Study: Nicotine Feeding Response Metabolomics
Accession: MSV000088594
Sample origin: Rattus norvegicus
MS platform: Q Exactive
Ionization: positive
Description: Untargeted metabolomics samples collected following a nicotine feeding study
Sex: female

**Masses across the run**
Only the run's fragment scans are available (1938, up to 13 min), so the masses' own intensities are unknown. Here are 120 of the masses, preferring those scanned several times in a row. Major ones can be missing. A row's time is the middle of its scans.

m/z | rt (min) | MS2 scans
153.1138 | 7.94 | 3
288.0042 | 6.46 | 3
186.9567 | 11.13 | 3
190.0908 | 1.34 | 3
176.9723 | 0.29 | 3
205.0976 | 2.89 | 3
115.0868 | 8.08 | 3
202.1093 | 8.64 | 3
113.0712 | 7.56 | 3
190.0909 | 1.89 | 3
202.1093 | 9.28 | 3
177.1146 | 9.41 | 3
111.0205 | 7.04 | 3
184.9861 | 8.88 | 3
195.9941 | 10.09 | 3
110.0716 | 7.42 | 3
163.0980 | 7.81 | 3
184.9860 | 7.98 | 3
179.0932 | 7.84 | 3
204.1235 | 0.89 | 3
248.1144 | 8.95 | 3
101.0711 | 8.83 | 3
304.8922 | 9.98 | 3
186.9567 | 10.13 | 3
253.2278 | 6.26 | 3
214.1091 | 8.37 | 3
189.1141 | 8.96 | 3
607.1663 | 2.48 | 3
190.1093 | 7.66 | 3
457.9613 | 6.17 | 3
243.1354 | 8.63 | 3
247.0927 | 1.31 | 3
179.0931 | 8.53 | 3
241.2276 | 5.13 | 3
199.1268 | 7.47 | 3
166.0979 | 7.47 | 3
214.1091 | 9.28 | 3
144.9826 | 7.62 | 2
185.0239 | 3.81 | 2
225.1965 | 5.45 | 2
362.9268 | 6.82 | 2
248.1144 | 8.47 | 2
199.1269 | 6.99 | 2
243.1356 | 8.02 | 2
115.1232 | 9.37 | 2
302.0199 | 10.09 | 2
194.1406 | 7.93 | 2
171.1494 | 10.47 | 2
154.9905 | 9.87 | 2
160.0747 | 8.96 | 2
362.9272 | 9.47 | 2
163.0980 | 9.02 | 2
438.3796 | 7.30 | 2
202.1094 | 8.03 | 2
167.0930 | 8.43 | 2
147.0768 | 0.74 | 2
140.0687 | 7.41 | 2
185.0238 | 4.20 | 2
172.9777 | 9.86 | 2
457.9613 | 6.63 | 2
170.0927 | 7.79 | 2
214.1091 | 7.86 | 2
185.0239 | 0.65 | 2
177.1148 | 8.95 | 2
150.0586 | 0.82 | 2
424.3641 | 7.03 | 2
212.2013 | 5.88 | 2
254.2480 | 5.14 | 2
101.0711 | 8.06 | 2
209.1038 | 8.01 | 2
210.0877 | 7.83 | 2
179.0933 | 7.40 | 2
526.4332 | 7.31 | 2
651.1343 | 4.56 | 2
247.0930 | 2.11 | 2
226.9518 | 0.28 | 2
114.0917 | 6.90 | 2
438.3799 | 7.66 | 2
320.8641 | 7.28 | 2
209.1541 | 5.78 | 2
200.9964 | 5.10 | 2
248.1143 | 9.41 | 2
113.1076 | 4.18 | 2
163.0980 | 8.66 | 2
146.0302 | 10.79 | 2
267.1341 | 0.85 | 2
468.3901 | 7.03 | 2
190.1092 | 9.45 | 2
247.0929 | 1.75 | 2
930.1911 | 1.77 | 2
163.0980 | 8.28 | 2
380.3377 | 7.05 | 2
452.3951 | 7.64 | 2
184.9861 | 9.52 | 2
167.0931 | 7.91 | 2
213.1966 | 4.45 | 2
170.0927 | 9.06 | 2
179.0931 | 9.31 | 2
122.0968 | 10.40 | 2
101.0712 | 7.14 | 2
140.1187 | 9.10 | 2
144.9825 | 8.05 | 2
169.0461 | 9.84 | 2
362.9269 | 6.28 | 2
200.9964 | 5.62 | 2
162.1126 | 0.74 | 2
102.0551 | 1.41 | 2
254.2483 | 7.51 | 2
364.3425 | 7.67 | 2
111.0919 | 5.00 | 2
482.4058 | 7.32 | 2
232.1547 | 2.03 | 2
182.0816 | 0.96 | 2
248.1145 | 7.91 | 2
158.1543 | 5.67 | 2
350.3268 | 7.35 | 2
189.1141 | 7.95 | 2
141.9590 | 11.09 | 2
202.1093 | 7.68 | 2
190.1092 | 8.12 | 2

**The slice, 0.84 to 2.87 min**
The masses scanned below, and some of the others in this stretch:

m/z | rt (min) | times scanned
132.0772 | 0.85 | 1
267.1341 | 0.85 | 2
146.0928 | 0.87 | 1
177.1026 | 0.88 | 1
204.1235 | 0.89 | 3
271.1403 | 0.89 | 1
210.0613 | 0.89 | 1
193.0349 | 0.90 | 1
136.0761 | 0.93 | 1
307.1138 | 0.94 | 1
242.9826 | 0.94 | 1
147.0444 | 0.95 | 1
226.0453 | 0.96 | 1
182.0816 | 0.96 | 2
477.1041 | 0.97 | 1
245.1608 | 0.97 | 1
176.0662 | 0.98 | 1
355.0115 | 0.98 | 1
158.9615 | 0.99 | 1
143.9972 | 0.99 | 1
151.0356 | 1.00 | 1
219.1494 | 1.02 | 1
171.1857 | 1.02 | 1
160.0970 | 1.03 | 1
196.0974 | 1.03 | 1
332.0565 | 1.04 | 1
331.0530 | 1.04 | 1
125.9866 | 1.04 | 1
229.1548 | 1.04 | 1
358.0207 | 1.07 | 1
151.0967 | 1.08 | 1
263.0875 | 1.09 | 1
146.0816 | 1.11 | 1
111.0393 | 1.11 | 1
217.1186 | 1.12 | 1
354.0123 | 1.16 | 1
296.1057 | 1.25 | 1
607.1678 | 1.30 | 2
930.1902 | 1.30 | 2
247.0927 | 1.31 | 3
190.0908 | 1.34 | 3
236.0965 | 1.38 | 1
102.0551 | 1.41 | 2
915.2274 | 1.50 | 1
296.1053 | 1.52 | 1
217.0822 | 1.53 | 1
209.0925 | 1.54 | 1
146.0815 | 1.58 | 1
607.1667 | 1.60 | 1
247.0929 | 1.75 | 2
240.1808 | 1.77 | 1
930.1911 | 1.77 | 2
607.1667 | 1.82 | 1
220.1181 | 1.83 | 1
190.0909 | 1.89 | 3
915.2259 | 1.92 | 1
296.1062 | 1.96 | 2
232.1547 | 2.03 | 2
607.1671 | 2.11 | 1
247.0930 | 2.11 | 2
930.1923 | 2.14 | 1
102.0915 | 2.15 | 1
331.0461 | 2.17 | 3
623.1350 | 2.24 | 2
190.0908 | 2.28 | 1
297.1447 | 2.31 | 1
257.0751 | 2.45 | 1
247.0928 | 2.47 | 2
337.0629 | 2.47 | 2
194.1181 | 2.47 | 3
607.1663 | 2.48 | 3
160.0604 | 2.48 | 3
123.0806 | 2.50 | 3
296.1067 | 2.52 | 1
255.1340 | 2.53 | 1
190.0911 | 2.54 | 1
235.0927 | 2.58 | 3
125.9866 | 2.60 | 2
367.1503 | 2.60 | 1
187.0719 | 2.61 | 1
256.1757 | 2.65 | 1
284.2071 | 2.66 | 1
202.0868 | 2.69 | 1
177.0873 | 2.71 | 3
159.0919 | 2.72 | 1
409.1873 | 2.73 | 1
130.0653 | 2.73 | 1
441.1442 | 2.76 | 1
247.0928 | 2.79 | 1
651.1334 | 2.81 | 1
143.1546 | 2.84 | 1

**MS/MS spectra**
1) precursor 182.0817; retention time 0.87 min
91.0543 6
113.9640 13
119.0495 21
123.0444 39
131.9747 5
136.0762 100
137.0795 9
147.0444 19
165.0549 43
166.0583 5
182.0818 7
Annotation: [M+H]+ of Tyrosine (C9H11NO3); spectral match. NC(Cc1ccc(O)cc1)C(=O)O.
Fragment ions: 91.0543 C7H7+ (loss of C2H5NO3) | 119.0495 C8H7O+ (loss of CH5NO2) | 123.0444 C7H7O2+ (loss of C2H5NO) | 136.0762 C8H10NO+ (loss of CH2O2) | 147.0444 C9H7O2+ (loss of H2O + NH3) | 165.0549 C9H9O3+ (loss of NH3) | 182.0818 precursor

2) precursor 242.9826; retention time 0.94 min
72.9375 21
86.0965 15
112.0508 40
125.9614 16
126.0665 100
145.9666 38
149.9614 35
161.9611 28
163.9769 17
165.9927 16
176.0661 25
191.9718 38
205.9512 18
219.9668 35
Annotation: Reads as inorganic or metal-containing ion. Estimated probability 0.80.

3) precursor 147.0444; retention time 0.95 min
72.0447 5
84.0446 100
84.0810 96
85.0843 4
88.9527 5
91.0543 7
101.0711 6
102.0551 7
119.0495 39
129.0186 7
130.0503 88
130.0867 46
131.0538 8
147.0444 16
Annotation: Precursor loses CO to 119.0495. Low-mass fragments fit 101.0711 C4H9N2O+, 91.0543 C7H7+, 84.0810 C5H10N+, 84.0446 C4H6NO+, 72.0447 C3H6NO+. Often a marker: 84.0810 (lysine or pipecolate immonium), 84.0446 (glutamate or glutamine fragment); isomers are possible. Formula: undetermined. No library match.

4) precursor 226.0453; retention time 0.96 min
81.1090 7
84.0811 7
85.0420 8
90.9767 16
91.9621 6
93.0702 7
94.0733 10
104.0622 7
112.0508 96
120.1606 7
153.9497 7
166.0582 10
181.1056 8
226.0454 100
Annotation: Comes out with scan 1, and together they fit one molecule, C9H11NO3, as [M+H]+ there and [M+2Na-H]+ here. From this scan alone: Low-mass fragments fit 112.0508 C4H6N3O+. Formula: undetermined. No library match.

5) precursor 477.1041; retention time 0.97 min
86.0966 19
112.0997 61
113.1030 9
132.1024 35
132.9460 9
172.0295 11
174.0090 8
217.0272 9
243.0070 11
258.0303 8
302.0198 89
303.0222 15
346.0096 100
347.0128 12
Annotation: Low-mass fragments fit 132.1024 C6H14NO2+, 86.0966 C5H12N+. Often a marker: 86.0966 (leucine or isoleucine immonium); isomers are possible. Formula: undetermined. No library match.

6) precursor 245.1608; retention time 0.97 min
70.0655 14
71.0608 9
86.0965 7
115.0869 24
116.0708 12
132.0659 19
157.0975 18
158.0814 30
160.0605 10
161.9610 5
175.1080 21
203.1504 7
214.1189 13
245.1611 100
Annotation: Ion C10H21N4O3+, likely [M+H]+ of C10H20N4O3; structure open. Estimated probability 0.71. Likely class: Carboxylic acids and derivatives.
Candidates for C10H20N4O3 [M+H]+, with the chance of each: CN=C(NC)NCCCC(NC(C)=O)C(=O)O (in silico) 0.15 | something else 0.85
Fragment ions: 70.0655 C4H8N+ | 71.0608 C3H7N2+ | 86.0965 C5H12N+ | 115.0869 C5H11N2O+ | 116.0708 C5H10NO2+ | 132.0659 C5H10NO3+ | 157.0975 C7H13N2O2+ (loss of C3H8N2O) | 158.0814 C7H12NO3+ (loss of C3H9N3) | 175.1080 C7H15N2O3+ (loss of C3H6N2) | 203.1504 C8H19N4O2+ (loss of C2H2O) | 214.1189 C9H16N3O3+ (loss of CH5N) | 245.1611 precursor

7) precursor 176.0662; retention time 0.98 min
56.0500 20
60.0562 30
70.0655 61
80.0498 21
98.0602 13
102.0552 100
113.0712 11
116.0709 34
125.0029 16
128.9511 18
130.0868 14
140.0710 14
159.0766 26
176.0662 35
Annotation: Low-mass fragments fit 113.0712 C5H9N2O+, 102.0552 C4H8NO2+, 98.0602 C5H8NO+. Tentative formulas, best first: C5H10N3O4+, score 0.17. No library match.

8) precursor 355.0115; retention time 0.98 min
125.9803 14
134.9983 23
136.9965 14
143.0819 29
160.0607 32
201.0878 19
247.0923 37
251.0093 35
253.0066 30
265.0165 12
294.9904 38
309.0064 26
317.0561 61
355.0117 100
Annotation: Precursor loses CH2O2 to 309.0064, C2H4O2 to 294.9904. Low-mass fragments fit 143.0819 C6H11N2O2+. Formula: undetermined. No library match.

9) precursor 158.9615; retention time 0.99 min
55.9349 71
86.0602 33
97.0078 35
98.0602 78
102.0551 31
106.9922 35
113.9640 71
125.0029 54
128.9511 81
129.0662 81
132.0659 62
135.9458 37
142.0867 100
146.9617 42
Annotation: Reads as salt cluster ion. Estimated probability 0.95.

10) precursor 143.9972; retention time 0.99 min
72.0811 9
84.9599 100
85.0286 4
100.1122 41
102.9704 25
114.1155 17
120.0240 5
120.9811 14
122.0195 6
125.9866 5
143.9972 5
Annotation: Formula: undetermined. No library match.

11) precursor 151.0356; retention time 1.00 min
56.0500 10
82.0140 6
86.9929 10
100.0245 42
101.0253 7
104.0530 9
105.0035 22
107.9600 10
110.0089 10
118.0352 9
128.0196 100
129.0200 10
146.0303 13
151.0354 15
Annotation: Likely magnesium adduct ion: MgC5H7N2O2+. Estimated probability 0.79.

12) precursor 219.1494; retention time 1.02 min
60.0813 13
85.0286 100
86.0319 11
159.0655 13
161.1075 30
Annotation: Ion formula C13H19N2O+; adduct and structure open. This ion alone may not settle the call. Much of the strong signal is not assigned to this ion.

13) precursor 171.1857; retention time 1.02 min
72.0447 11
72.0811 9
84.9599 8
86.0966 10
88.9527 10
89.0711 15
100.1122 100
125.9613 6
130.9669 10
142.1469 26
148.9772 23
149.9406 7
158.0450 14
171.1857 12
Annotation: Ion C10H23N2+, likely [M+H]+ of C10H22N2; structure open. Estimated probability 0.85.
Candidates for C10H22N2 [M+H]+, with the chance of each: N,N,N',N'-tetraethylethene-1,2-diamine, CCN(C=CN(CC)CC)CC 0.15 | something else 0.85
Fragment ions: 72.0811 C4H10N+ (loss of C6H13N) | 86.0966 C5H12N+ (loss of C5H11N) | 100.1122 C6H14N+ (loss of C4H9N) | 171.1857 precursor

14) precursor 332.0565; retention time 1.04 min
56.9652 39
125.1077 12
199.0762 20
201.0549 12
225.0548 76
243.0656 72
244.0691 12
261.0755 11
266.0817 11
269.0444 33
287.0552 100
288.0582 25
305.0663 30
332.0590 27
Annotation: Low-mass fragments fit 125.1077 C7H13N2+. Tentative formulas, best first: C16H11FNO6+, score 0.14. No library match.

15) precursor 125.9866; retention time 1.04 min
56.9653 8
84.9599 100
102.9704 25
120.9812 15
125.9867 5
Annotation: Likely calcium adduct ion: CaC3H4NO2+. Estimated probability 0.65.

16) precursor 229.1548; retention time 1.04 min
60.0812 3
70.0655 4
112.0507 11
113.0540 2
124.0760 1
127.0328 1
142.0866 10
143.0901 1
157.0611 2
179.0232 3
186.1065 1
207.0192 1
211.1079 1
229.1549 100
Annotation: Ion formula probably C11H21N2O3+. A better scan would help confirm this.

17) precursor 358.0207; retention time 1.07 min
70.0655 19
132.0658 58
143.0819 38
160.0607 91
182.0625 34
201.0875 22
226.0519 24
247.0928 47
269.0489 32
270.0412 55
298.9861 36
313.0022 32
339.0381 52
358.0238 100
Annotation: Low-mass fragments fit 143.0819 C6H11N2O2+, 132.0658 C5H10NO3+, 70.0655 C4H8N+. Often a marker: 70.0655 (proline immonium); isomers are possible. Tentative formulas, best first: C8H14N3O9P2+, score 0.21. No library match.

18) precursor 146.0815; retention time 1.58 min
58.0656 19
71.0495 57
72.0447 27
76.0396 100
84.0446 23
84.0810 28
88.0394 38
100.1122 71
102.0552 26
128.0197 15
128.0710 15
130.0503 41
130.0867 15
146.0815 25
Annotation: Ion C6H12NO3+, likely [M+H]+ of C6H11NO3; structure open. Estimated probability 0.97.
Fragment ions: 58.0656 C3H8N+ (loss of C3H4O3) | 71.0495 C4H7O+ (loss of C2H5NO2) | 72.0447 C3H6NO+ (loss of C3H6O2) | 76.0396 C2H6NO2+ (loss of C4H6O) | 84.0446 C4H6NO+ (loss of C2H6O2) | 84.0810 C5H10N+ (loss of CH2O3) | 88.0394 C3H6NO2+ (loss of C3H6O) | 102.0552 C4H8NO2+ (loss of C2H4O) | 128.0710 C6H10NO2+ (loss of H2O) | 130.0503 C5H8NO3+ (loss of CH4) | 146.0815 precursor

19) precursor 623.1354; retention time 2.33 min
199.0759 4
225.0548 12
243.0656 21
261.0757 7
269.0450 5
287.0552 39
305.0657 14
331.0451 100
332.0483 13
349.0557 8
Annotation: Tentative formulas, best first: C26H27N2O16+, score 0.10. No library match.

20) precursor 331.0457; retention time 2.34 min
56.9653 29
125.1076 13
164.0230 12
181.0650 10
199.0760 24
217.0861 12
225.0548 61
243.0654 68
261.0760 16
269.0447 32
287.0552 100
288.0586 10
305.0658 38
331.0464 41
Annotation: Precursor loses CO2 to 287.0552. Low-mass fragments fit 125.1076 C7H13N2+. Formula: undetermined. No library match.

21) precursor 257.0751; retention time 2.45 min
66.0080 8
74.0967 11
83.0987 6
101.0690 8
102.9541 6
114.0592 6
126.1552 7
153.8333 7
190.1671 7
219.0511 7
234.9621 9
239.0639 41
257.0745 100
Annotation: Ion formula C8H14N2NaO6+; adduct and structure open. This ion alone may not settle the call.

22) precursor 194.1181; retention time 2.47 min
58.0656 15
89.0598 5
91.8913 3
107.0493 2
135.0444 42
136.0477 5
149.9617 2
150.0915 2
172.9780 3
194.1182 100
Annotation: Ion formula probably C11H16NO2+. Estimated probability 0.66.
Candidates for C11H16NO2 [M]+, with the chance of each: (3-carboxyphenyl)methyl-trimethylazanium, C[N+](C)(C)Cc1cccc(C(=O)O)c1 0.47 | (4-carboxyphenyl)methyl-trimethylazanium, C[N+](C)(C)Cc1ccc(C(=O)O)cc1 0.05 | something else 0.48
Fragment ions: 58.0656 C3H8N+ | 107.0493 C7H7O+ (loss of C4H9NO) | 135.0444 C8H7O2+ (loss of C3H9N) | 150.0915 C9H12NO+ (loss of C2H4O) | 194.1182 precursor

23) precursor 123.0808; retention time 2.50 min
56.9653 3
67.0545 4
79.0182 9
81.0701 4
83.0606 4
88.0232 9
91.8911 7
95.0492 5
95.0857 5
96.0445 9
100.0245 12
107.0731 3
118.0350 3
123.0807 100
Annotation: Ion C8H11O+, likely [M+H]+ of C8H10O; structure open.

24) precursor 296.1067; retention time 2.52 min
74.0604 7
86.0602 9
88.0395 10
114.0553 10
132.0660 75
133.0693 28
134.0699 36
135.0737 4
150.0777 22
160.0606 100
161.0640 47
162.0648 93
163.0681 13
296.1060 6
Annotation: Low-mass fragments fit 132.0660 C5H10NO3+, 114.0553 C5H8NO2+, 88.0395 C3H6NO2+, 86.0602 C4H8NO+, 74.0604 C3H8NO+. Formula: undetermined. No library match.

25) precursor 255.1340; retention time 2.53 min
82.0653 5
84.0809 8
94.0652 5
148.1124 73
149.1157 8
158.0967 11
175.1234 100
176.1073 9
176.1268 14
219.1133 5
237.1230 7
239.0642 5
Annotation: Tentatively pyrraline, NC(CCCCn1c(C=O)ccc1CO)C(=O)O (C12H18N2O4, [M+H]+). Estimated probability 0.69.
Candidates for C12H18N2O4 [M+H]+, with the chance of each: pyrraline, NC(CCCCn1c(C=O)ccc1CO)C(=O)O 0.69 | NC(CCCCc1cc(CO)[nH]c1C=O)C(=O)O 0.04 | something else 0.27
Fragment ions: 82.0653 C5H8N+ | 84.0809 C5H10N+ | 94.0652 C6H8N+ | 148.1124 C10H14N+ | 158.0967 C11H12N+ | 175.1234 C11H15N2+ (loss of CH4O4) | 176.1073 C11H14NO+ (loss of CH5NO3) | 219.1133 C12H15N2O2+ (loss of 2 H2O) | 237.1230 C12H17N2O3+ (loss of H2O)

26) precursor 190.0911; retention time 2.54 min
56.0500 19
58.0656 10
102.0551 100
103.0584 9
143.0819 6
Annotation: Tentatively 2-[3-(carboxymethyl)imidazolidin-1-yl]acetic acid, O=C(O)CN1CCN(CC(=O)O)C1 (C7H12N2O4, [M+H]+). Estimated probability 0.55. Likely class: Carboxylic acids and derivatives. What was isolated is the M+1 isotope of that ion.

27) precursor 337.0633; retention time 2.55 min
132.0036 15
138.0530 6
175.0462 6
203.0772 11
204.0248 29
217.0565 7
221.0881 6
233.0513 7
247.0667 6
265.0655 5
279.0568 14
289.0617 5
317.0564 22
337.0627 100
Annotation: Precursor loses HF to 317.0564. Formula: undetermined. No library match.

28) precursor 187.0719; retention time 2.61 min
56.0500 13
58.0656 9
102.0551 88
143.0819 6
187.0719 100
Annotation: Ion formula probably C7H11N2O4+. Estimated probability 0.60.
Candidates for C7H11N2O4 [M]+, with the chance of each: O=C(O)C[N+]1(CC(=O)O)C=NCC1 0.11 | something else 0.89
Fragment ions: 56.0500 C3H6N+ | 58.0656 C3H8N+ | 102.0551 C4H8NO2+ (loss of C3H3NO2) | 143.0819 C6H11N2O2+ (loss of CO2) | 187.0719 precursor

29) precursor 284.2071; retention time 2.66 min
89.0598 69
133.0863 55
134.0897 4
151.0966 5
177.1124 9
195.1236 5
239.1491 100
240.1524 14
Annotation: Tentatively 3,6,9,12,15-Pentaoxaheptadecan-1-ol, CCOCCOCCOCCOCCOCCO (C12H26O6, [M+NH4]+). Estimated probability 0.55. Likely class: Organooxygen compounds.
Candidates for C12H26O6 [M+NH4]+, with the chance of each: 3,6,9,12,15-Pentaoxaheptadecan-1-ol, CCOCCOCCOCCOCCOCCO 0.55 | something else 0.45
Fragment ions: 89.0598 C4H9O2+ | 133.0863 C6H13O3+ | 151.0966 C6H15O4+ | 195.1236 C8H19O5+ (loss of C4H11NO) | 239.1491 C10H23O6+ (loss of C2H7N)

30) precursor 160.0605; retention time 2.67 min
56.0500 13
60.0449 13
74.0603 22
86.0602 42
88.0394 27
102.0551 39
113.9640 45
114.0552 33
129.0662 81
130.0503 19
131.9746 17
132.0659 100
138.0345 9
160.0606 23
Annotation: Ion formula C6H10NO4+; adduct and structure open. Estimated probability 0.98.
Candidates, with the chance of each: N-(2-hydroxyethyl)iminodiacetic acid, O=C(O)CN(CCO)CC(=O)O as [M+H-H2O]+ 0.26 | 2-(2-oxomorpholin-4-yl)acetic acid, O=C(O)CN1CCOC(=O)C1 as [M+H]+ 0.05 | something else 0.69
Fragment ions: 56.0500 C3H6N+ | 60.0449 C2H6NO+ | 74.0603 C3H8NO+ (loss of C3H2O3) | 86.0602 C4H8NO+ (loss of C2H2O3) | 88.0394 C3H6NO2+ (loss of C3H4O2) | 102.0551 C4H8NO2+ (loss of C2H2O2) | 114.0552 C5H8NO2+ (loss of CH2O2) | 130.0503 C5H8NO3+ (loss of CH2O) | 132.0659 C5H10NO3+ (loss of CO) | 160.0606 precursor

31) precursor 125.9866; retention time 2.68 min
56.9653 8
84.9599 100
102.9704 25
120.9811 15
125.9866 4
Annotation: Likely calcium adduct ion: CaC3H4NO2+. Estimated probability 0.65.

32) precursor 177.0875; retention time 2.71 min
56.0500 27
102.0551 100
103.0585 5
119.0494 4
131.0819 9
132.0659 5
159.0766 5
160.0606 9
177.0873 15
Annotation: Likely Ethylenediaminediacetic acid, O=C(O)CNCCNCC(=O)O (C6H12N2O4, [M+H]+). Estimated probability 0.72.
Candidates for C6H12N2O4 [M+H]+, with the chance of each: Ethylenediaminediacetic acid, O=C(O)CNCCNCC(=O)O 0.72 | 2-[2-aminoethyl(carboxymethyl)amino]acetic acid, NCCN(CC(=O)O)CC(=O)O 0.11 | something else 0.17
Fragment ions: 56.0500 C3H6N+ | 102.0551 C4H8NO2+ (*CCNCC(=O)O) | 131.0819 C5H11N2O2+ (loss of CH2O2) | 132.0659 C5H10NO3+ (loss of CH3NO) | 159.0766 C6H11N2O3+ (loss of H2O) | 160.0606 C6H10NO4+ (loss of NH3) | 177.0873 precursor

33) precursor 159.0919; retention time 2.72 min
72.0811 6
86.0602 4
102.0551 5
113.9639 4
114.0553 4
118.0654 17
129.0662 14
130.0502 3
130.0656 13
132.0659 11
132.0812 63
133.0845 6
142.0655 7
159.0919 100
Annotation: Ion C10H11N2+, likely [M+H]+ of C10H10N2; structure open. Estimated probability 0.75.
Candidates for C10H10N2 [M+H]+, with the chance of each: 1,2,3,4-tetrahydropyrrolo[2,3-b]indole, c1ccc2c3c([nH]c2c1)NCC3 0.07 | 3-(aziridin-2-yl)-1H-indole, c1ccc2c(C3CN3)c[nH]c2c1 0.05 | 2-(1H-indol-3-yl)ethanimine, N=CCc1c[nH]c2ccccc12 0.04 | something else 0.84
Fragment ions: 118.0654 C8H8N+ (loss of C2H3N) | 130.0656 C9H8N+ (loss of CH3N) | 132.0812 C9H10N+ (loss of HCN) | 142.0655 C10H8N+ (loss of NH3) | 159.0919 precursor

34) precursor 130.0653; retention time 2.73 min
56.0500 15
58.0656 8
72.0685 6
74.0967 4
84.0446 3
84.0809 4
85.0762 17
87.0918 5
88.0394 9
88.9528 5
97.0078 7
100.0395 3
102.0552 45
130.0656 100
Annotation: Ion formula C9H8N+; adduct and structure open. May be an in-source fragment.

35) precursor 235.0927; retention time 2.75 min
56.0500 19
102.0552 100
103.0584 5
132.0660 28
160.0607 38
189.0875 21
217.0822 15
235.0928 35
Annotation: Likely Ethylenediaminetriacetic acid, O=C(O)CNCCN(CC(=O)O)CC(=O)O (C8H14N2O6, [M+H]+). Estimated probability 0.71. Likely class: Carboxylic acids and derivatives.
Candidates for C8H14N2O6 [M+H]+, with the chance of each: Ethylenediaminetriacetic acid, O=C(O)CNCCN(CC(=O)O)CC(=O)O 0.71 | something else 0.29
Fragment ions: 56.0500 C3H6N+ | 102.0552 C4H8NO2+ (*CCNCC(=O)O) | 132.0660 C5H10NO3+ | 160.0607 C6H10NO4+ (*CCN(CC(=O)O)CC(=O)O) | 189.0875 C7H13N2O4+ (loss of CH2O2) | 217.0822 C8H13N2O5+ (loss of H2O) | 235.0928 precursor

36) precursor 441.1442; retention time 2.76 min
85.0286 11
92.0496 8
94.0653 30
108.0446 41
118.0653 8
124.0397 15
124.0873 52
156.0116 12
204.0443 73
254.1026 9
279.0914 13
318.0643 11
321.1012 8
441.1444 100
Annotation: Likely Cc1cc(C)nc(NS(=O)(=O)c2ccc(NC3OC(CO)C(O)C(O)C3O)cc2)n1 (C18H24N4O7S, [M+H]+). Estimated probability 0.72. Likely class: Benzene and substituted derivatives.
Candidates for C18H24N4O7S [M+H]+, with the chance of each: Cc1cc(C)nc(NS(=O)(=O)c2ccc(NC3OC(CO)C(O)C(O)C3O)cc2)n1 0.72 | something else 0.28
Fragment ions: 85.0286 C4H5O2+ | 92.0496 C6H6N+ | 94.0653 C6H8N+ | 108.0446 C6H6NO+ | 118.0653 C8H8N+ | 124.0397 C6H6NO2+ | 124.0873 C6H10N3+ (*Nc1nc(C)cc(C)n1) | 156.0116 C6H6NO2S+ | 254.1026 C12H16NO5+ (*c1ccc(NC2OC(CO)C(O)C(O)C2O)cc1) | 279.0914 C12H15N4O2S+ (*Nc1ccc(S(=O)(=O)Nc2nc(C)cc(C)n2)cc1) | 318.0643 C12H16NO7S+ (*S(=O)(=O)c1ccc(NC2OC(CO)C(O)C(O)C2O)cc1) | 441.1444 precursor

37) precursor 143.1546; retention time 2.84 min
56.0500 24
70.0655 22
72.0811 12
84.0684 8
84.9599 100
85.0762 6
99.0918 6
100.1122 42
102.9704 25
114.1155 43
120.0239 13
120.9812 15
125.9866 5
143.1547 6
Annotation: Ion C8H19N2+, likely [M+H]+ of C8H18N2; structure open.

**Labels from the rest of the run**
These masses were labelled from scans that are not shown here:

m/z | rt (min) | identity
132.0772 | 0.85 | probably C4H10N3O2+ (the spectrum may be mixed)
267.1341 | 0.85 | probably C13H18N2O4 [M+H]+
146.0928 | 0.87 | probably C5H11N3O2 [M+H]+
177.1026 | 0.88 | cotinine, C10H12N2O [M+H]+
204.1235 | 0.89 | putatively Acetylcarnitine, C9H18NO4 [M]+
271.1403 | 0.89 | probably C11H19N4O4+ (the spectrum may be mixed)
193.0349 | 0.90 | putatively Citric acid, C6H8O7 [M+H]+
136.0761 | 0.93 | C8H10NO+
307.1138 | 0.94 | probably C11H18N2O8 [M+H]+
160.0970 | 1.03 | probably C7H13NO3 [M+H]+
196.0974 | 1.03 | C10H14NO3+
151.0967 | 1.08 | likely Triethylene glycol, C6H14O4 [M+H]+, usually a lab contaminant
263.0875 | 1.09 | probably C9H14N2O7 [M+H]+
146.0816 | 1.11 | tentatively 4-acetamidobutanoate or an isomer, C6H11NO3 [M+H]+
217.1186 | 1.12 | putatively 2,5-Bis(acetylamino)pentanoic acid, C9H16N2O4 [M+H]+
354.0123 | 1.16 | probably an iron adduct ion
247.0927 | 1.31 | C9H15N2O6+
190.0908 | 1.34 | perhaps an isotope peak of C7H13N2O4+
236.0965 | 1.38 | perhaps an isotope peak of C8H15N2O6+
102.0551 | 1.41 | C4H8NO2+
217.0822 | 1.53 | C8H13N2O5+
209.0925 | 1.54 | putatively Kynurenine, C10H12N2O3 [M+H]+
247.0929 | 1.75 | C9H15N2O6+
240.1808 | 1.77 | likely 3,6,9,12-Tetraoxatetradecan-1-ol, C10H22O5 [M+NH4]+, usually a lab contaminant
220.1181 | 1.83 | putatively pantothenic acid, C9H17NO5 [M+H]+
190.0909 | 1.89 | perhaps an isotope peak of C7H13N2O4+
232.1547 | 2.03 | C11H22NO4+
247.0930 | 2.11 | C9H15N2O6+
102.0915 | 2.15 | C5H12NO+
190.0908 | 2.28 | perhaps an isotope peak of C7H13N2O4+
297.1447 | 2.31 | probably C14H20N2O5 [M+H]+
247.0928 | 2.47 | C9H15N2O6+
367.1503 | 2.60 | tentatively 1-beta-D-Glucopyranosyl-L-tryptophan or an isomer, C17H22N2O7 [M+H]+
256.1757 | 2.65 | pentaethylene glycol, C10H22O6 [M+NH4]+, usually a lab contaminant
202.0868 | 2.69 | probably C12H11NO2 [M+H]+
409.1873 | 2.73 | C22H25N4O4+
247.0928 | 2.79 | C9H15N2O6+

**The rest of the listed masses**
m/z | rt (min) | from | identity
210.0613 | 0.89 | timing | probably [M+NH4]+ of the molecule that gives 193.0349 (putatively Citric acid)
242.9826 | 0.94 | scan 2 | probably an inorganic or metal-containing ion
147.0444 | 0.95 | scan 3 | not assigned
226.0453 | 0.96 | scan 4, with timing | probably [M+2Na-H]+ of the molecule that gives 182.0816 (putatively Tyrosine)
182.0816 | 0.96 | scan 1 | putatively Tyrosine, C9H11NO3 [M+H]+
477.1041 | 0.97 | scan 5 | not assigned
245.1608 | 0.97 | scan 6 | probably C10H20N4O3 [M+H]+
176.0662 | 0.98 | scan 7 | not assigned
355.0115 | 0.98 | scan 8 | not assigned
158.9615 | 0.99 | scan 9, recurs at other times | probably a salt cluster ion (perhaps background, or a peak's tail)
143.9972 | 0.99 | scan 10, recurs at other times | not assigned (perhaps background, or a peak's tail)
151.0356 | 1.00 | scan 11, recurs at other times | probably a magnesium adduct ion (perhaps background, or a peak's tail)
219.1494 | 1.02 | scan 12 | probably C13H19N2O+ (the spectrum may be mixed)
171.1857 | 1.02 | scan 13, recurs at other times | probably C10H22N2 [M+H]+ (perhaps background, or a peak's tail)
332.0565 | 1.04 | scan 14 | not assigned
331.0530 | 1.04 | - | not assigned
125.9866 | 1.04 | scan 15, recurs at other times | probably a calcium adduct ion (perhaps background, or a peak's tail)
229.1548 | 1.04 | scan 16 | tentatively C11H21N2O3+
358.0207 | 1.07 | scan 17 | not assigned
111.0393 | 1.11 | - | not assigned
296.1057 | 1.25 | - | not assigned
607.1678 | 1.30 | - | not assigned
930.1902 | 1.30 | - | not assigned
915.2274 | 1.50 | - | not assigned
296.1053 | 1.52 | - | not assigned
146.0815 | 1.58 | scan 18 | probably C6H11NO3 [M+H]+
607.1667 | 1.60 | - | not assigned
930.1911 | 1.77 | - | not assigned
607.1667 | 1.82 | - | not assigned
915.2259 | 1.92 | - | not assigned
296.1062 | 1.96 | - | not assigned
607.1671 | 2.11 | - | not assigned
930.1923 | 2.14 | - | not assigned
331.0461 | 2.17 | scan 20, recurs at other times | not assigned (perhaps background, or a peak's tail)
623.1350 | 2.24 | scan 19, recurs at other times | not assigned (perhaps background, or a peak's tail)
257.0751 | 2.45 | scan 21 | probably C8H14N2NaO6+
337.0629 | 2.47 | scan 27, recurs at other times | not assigned (perhaps background, or a peak's tail)
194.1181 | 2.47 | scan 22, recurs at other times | tentatively C11H16NO2+ (perhaps background, or a peak's tail)
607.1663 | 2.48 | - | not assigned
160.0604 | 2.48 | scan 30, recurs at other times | C6H10NO4+ (perhaps background, or a peak's tail)
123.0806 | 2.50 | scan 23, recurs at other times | probably C8H10O [M+H]+ (perhaps background, or a peak's tail)
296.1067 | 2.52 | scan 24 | not assigned
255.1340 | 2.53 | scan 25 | tentatively pyrraline, C12H18N2O4 [M+H]+
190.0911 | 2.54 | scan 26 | perhaps an isotope peak of C7H13N2O4+
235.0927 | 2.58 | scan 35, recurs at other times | likely Ethylenediaminetriacetic acid, C8H14N2O6 [M+H]+ (perhaps background, or a peak's tail)
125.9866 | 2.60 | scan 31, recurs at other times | probably a calcium adduct ion (perhaps background, or a peak's tail)
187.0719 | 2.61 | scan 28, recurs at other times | tentatively C7H11N2O4+ (perhaps background, or a peak's tail)
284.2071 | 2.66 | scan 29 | tentatively 3,6,9,12,15-Pentaoxaheptadecan-1-ol, C12H26O6 [M+NH4]+, usually a lab contaminant
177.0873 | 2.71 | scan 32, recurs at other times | likely Ethylenediaminediacetic acid, C6H12N2O4 [M+H]+ (perhaps background, or a peak's tail)
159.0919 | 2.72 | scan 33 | probably C10H10N2 [M+H]+
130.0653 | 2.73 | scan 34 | probably C9H8N+
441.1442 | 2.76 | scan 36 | likely Cc1cc(C)nc(NS(=O)(=O)c2ccc(NC3OC(CO)C(O)C(O)C3O)cc2)n1, C18H24N4O7S [M+H]+
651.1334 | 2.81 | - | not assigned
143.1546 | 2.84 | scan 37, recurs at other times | probably C8H18N2 [M+H]+ (perhaps background, or a peak's tail)

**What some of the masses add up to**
- At 0.90 min, 2 masses probably come from one molecule, putatively Citric acid (C6H8O7): 193.0349 [M+H]+ and 210.0613 [M+NH4]+.
- At 0.96 min, 2 masses probably come from one molecule, putatively Tyrosine (C9H11NO3): 182.0816 [M+H]+ and 226.0453 [M+2Na-H]+.